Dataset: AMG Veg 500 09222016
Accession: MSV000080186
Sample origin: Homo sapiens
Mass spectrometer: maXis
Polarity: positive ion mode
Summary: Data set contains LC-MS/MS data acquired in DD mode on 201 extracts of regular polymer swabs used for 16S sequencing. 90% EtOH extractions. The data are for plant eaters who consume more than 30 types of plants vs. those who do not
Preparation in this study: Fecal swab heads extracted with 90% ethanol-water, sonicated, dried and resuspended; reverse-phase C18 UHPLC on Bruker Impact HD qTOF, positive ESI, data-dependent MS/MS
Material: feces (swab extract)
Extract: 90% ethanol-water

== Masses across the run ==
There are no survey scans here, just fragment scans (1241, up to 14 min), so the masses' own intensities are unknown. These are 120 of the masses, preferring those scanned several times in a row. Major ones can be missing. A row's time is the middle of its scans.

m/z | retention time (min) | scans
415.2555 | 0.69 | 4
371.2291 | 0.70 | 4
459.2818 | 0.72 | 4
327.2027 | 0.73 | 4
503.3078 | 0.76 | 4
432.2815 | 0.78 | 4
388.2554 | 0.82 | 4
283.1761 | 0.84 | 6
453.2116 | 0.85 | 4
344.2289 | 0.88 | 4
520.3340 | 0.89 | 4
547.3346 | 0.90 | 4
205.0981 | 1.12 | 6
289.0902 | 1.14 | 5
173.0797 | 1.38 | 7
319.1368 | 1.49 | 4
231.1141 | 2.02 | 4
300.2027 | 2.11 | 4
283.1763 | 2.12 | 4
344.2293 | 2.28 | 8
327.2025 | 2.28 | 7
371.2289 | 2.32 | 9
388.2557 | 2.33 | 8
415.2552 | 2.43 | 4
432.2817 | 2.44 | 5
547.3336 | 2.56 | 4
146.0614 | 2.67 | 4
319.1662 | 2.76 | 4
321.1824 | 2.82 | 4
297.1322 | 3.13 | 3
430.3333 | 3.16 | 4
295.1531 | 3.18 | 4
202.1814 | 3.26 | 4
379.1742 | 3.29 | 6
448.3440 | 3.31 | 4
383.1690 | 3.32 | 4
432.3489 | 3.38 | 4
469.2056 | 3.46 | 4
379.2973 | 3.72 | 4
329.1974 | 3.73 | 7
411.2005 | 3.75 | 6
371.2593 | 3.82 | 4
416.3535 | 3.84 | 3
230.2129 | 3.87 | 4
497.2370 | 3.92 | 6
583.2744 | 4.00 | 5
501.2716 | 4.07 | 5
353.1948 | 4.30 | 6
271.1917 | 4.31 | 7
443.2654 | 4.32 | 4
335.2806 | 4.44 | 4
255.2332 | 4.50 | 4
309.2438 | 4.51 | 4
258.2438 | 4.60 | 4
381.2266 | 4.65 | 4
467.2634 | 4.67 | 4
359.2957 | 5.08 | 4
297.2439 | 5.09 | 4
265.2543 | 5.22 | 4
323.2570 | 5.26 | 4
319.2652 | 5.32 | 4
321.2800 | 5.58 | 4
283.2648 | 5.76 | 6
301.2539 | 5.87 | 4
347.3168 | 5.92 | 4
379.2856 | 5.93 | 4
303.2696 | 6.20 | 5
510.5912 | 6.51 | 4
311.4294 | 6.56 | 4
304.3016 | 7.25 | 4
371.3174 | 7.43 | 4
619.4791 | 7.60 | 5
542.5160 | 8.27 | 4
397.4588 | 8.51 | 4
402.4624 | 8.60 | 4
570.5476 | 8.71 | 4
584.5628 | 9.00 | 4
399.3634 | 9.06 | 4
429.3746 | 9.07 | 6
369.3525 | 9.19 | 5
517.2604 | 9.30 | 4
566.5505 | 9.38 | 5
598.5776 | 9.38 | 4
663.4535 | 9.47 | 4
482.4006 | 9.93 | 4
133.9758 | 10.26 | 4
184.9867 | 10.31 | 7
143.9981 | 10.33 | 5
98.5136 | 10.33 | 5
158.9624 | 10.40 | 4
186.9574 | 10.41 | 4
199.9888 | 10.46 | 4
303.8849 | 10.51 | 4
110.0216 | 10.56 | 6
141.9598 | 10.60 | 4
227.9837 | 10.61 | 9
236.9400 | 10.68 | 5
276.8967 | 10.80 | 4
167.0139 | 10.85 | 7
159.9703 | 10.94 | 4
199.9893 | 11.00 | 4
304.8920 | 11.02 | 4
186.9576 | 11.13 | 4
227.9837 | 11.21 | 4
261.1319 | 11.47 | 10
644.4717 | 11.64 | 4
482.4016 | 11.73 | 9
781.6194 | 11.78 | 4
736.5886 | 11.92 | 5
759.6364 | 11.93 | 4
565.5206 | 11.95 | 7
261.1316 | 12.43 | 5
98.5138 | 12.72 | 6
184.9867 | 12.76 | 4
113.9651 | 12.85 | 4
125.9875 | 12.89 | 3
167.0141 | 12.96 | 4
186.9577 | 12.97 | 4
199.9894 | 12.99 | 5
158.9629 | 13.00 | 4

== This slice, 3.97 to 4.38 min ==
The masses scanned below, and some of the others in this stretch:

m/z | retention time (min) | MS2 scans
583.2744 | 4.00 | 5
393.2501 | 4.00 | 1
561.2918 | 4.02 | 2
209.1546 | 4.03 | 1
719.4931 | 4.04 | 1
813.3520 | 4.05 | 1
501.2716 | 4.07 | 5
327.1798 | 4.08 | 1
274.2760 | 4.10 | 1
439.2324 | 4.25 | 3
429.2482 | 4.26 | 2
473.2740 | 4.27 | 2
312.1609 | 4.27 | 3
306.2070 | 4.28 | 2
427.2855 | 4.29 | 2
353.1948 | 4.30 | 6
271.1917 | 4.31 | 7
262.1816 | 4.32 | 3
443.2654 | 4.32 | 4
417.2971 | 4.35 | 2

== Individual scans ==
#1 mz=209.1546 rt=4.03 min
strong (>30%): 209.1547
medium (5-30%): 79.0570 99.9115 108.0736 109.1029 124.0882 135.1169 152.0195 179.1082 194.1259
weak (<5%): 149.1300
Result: Best ion formula, uncertain: C13H21O2+. This scan alone may not settle the call.

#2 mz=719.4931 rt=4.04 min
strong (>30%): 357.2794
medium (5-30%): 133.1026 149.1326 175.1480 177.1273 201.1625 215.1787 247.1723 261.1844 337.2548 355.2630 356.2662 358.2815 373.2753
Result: Fragments with one fitting formula: 149.1326 C11H17+, 133.1026 C10H13+. Formula: undetermined. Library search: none.

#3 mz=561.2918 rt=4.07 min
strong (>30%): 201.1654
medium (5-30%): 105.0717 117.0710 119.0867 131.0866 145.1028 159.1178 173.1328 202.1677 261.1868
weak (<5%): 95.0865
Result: Fragments with one fitting formula: 159.1178 C12H15+, 145.1028 C11H13+, 131.0866 C10H11+, 119.0867 C9H11+, 117.0710 C9H9+. Formula: undetermined. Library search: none.

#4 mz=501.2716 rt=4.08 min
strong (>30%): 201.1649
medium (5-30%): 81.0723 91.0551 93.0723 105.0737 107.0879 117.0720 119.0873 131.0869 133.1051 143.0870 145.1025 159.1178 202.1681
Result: Best ion formula, uncertain: C25H41O10+. This scan alone may not settle the call.

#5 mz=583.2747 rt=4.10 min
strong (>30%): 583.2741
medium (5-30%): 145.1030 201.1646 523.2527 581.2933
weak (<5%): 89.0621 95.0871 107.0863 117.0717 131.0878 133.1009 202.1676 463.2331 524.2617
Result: Fragments with one fitting formula: 145.1030 C11H13+, 107.0863 C8H11+. Formula: undetermined. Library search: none.

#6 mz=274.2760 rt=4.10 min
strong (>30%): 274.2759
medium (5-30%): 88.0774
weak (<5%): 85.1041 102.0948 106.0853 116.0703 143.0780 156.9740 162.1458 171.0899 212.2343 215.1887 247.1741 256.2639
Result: The ion is C16H36NO2+.

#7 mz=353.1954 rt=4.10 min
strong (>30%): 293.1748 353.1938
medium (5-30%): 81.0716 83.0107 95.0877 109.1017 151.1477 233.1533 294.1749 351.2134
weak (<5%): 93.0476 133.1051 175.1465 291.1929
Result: Precursor loses C2H4O2 to 293.1748. Best ion formula, uncertain: C17H30NaO6+. This scan alone may not settle the call.

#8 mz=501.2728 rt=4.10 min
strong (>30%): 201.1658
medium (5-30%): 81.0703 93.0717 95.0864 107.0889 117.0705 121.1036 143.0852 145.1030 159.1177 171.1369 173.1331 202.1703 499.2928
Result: Likely formula C25H40O10 ([M+H]+, ion C25H41O10+).

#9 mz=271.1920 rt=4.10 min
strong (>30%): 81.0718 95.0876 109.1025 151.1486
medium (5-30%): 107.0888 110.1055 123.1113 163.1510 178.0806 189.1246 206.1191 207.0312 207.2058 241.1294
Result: The ion is C15H27O4+. This scan alone may not settle the call. Much of the strong signal is not assigned to this ion.

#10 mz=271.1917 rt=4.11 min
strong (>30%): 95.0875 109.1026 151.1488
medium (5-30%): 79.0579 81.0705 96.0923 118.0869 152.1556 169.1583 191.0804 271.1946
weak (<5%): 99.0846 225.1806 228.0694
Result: Likely formula C15H26O4 ([M+H]+, ion C15H27O4+). This scan alone may not settle the call.

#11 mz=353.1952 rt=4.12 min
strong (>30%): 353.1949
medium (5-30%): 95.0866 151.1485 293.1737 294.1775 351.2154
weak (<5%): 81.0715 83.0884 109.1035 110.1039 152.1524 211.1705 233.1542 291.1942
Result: Precursor loses C2H4O2 to 293.1737. Best ion formula, uncertain: C17H30NaO6+. This scan alone may not settle the call.

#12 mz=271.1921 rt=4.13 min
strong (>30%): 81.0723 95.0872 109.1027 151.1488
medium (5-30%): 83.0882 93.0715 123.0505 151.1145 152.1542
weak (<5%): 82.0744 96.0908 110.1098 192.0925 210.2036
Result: Likely formula C15H26O4 ([M+H]+, ion C15H27O4+). This scan alone may not settle the call.

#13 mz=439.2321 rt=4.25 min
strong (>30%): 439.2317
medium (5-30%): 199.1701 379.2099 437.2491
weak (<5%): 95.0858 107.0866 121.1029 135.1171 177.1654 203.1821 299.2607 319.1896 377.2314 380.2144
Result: Fragment formulas: 379.2099 C19H32NaO6+, 199.1701 C12H23O2+. Likely formula C21H36O8 ([M+Na]+, ion C21H36NaO8+). Likely class: Carboxylic acids and derivatives.

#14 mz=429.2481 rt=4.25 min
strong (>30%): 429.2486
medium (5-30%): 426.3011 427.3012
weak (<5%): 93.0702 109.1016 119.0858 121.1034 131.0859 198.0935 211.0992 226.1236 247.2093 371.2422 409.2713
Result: Fragments with one fitting formula: 131.0859 C10H11+, 119.0858 C9H11+, 109.1016 C8H13+, 93.0702 C7H9+. Formula: undetermined. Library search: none.

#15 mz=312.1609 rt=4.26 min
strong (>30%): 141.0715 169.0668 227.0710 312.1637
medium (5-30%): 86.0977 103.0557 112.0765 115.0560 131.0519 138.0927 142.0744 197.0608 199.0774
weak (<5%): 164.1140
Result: Tentatively Piperettine, O=C(C=CC=CC=Cc1ccc2c(c1)OCO2)N1CCCCC1 (C19H21NO3, [M+H]+). Likely class: Benzodioxoles.
Structure candidates for C19H21NO3 [M+H]+, most likely first:
- Piperettine, O=C(C=CC=CC=Cc1ccc2c(c1)OCO2)N1CCCCC1, p=69%
- something else, p=31%

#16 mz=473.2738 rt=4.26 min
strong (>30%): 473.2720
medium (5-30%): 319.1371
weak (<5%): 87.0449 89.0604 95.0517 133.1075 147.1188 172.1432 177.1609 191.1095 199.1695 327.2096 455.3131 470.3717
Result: Fragments with one fitting formula: 89.0604 C4H9O2+, 87.0449 C4H7O2+. Formula: undetermined. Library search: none.

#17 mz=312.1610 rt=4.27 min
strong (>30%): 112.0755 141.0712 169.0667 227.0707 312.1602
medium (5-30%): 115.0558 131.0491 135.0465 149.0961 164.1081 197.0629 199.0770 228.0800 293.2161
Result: Tentatively Piperettine, O=C(C=CC=CC=Cc1ccc2c(c1)OCO2)N1CCCCC1 (C19H21NO3, [M+H]+).
Structure candidates for C19H21NO3 [M+H]+, most likely first:
- Piperettine, O=C(C=CC=CC=Cc1ccc2c(c1)OCO2)N1CCCCC1, p=69%
- something else, p=31%

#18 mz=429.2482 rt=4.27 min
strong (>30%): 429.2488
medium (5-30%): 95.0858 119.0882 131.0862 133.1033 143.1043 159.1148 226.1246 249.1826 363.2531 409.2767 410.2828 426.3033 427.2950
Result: Fragments with one fitting formula: 131.0862 C10H11+, 95.0858 C7H11+. Formula: undetermined. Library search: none.

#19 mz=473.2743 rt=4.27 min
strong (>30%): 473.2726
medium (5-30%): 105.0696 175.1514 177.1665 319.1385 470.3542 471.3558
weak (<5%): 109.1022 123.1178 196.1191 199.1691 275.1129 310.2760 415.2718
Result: Fragments with one fitting formula: 123.1178 C9H15+, 109.1022 C8H13+. Formula: undetermined. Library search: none.

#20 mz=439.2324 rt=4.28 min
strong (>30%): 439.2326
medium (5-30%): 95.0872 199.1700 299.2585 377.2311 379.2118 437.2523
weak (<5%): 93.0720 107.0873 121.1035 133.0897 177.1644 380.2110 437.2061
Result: Precursor loses C2H4O2 to 379.2118. Best ion formula, uncertain: C21H36NaO8+. This scan alone may not settle the call.

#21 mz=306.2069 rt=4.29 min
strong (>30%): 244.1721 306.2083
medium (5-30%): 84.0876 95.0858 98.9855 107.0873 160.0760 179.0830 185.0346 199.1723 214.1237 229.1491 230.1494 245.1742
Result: Best ion formula, uncertain: C18H28NO3+.
Structure candidates for C18H27NO3 [M+H]+, most likely first:
- Droxypropine, CCC(=O)C1(c2ccccc2)CCN(CCOCCO)CC1, p=25%
- something else, p=75%

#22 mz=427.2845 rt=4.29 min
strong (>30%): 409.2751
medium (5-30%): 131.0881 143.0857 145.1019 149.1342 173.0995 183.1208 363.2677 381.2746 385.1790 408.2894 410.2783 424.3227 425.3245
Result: Precursor loses H2O to 409.2751. Best ion formula, uncertain: C27H39O4+. This scan alone may not settle the call.

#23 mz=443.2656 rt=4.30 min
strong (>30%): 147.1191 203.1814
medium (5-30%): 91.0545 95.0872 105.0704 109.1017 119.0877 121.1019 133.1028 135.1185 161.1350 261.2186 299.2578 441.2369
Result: Best ion formula, uncertain: C23H39O8+. This scan alone may not settle the call.

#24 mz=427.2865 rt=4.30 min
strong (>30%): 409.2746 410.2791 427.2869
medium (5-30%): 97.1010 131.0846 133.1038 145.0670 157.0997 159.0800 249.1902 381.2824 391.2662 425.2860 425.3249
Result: Precursor loses 2 H2O to 391.2662, CH2O2 to 381.2824. Best ion formula, uncertain: C27H39O4+.

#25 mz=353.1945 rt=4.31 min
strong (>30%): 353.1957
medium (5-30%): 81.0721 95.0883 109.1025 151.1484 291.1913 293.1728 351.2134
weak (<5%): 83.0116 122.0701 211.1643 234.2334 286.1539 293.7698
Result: Best ion formula, uncertain: C17H30NaO6+. This scan alone may not settle the call.

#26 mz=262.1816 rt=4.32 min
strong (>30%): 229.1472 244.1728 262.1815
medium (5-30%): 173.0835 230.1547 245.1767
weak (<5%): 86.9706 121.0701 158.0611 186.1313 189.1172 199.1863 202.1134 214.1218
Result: Precursor loses H2O to 244.1728. Best ion formula, uncertain: C16H24NO2+. This scan alone may not settle the call.

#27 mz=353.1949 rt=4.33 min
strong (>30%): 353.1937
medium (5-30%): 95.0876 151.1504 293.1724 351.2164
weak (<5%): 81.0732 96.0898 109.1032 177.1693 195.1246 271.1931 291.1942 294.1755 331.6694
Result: Best ion formula, uncertain: C17H30NaO6+. This scan alone may not settle the call.

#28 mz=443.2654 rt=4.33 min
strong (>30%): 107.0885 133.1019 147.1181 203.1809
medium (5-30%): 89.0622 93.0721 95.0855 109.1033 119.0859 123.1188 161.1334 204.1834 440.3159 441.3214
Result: Best ion formula, uncertain: C23H39O8+. This scan alone may not settle the call.
Structure candidates for C23H38O8 [M+H]+, most likely first:
- Cochliobolin E, CC(=O)OCC1C2C(COC3OC(CO)C(O)C(O)C3O)=C(C)C1(C)CCC2C(C)C, p=18%
- CC(=O)OCC1OC(OC2C(C(C)C)CCC(C)=CCCC3(C)OC23)C(O)C(O)C1O, p=3%
- something else, p=79%

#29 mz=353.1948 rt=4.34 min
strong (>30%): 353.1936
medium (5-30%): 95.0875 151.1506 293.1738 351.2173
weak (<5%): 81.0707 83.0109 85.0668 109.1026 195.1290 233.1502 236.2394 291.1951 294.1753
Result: Precursor loses C2H4O2 to 293.1738. Best ion formula, uncertain: C17H30NaO6+. This scan alone may not settle the call.

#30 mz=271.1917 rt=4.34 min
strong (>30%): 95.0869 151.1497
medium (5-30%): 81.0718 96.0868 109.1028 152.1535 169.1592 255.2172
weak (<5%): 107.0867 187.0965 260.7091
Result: Likely formula C15H26O4 ([M+H]+, ion C15H27O4+). This scan alone may not settle the call.
Structure candidates for C15H26O4 [M+H]+, most likely first:
- [(Z)-2-acetyloxyundec-5-enyl] acetate, CCCCCC=CCCC(COC(C)=O)OC(C)=O, p=7%
- CC(=O)OCCC1C(C)(C)CCCC1(C)OC(C)=O, p=3%
- something else, p=90%

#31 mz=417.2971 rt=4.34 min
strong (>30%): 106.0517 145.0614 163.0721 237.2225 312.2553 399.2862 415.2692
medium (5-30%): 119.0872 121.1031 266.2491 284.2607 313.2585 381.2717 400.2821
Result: Likely formula C21H40N2O6 ([M+H]+, ion C21H41N2O6+). Likely class: Carboxylic acids and derivatives.
Structure candidates for C21H40N2O6 [M+H]+, most likely first:
- CCCCCCCCCCCCCC(O)CC(=O)NCC(=O)NC(CO)C(=O)O (in silico), p=20%
- CC(C)CCCCCCCCCCC(O)CC(=O)NCC(=O)NC(CO)C(=O)O (in silico), p=4%
- something else, p=76%

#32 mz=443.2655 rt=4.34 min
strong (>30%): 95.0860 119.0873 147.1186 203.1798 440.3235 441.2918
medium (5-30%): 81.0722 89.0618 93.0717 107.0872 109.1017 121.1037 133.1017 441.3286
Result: Fragment formulas: 203.1798 C15H23+, 147.1186 C11H15+, 95.0860 C7H11+. Likely formula C23H38O8 ([M+H]+, ion C23H39O8+). Much of the strong signal is not assigned to this ion.

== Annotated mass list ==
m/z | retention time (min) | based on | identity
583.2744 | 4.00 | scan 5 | unassigned
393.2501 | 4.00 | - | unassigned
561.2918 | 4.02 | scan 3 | unassigned
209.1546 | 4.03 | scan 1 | tentatively C13H21O2+
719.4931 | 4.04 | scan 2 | unassigned
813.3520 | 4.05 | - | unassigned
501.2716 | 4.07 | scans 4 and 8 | probably C25H40O10 [M+H]+
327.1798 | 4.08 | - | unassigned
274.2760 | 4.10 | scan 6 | probably C16H36NO2+
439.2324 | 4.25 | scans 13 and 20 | probably C21H36O8 [M+Na]+
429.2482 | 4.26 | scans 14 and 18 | unassigned
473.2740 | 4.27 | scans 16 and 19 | unassigned
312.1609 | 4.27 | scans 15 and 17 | tentatively Piperettine, C19H21NO3 [M+H]+
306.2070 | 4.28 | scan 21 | tentatively C18H28NO3+
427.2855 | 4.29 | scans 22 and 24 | tentatively C27H39O4+
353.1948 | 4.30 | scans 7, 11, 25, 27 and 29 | tentatively C17H30NaO6+
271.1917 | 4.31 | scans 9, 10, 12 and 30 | probably C15H26O4 [M+H]+
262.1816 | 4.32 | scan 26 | tentatively C16H24NO2+
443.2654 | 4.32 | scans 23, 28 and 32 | probably C23H38O8 [M+H]+ (the spectrum may be mixed)
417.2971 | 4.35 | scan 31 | probably C21H40N2O6 [M+H]+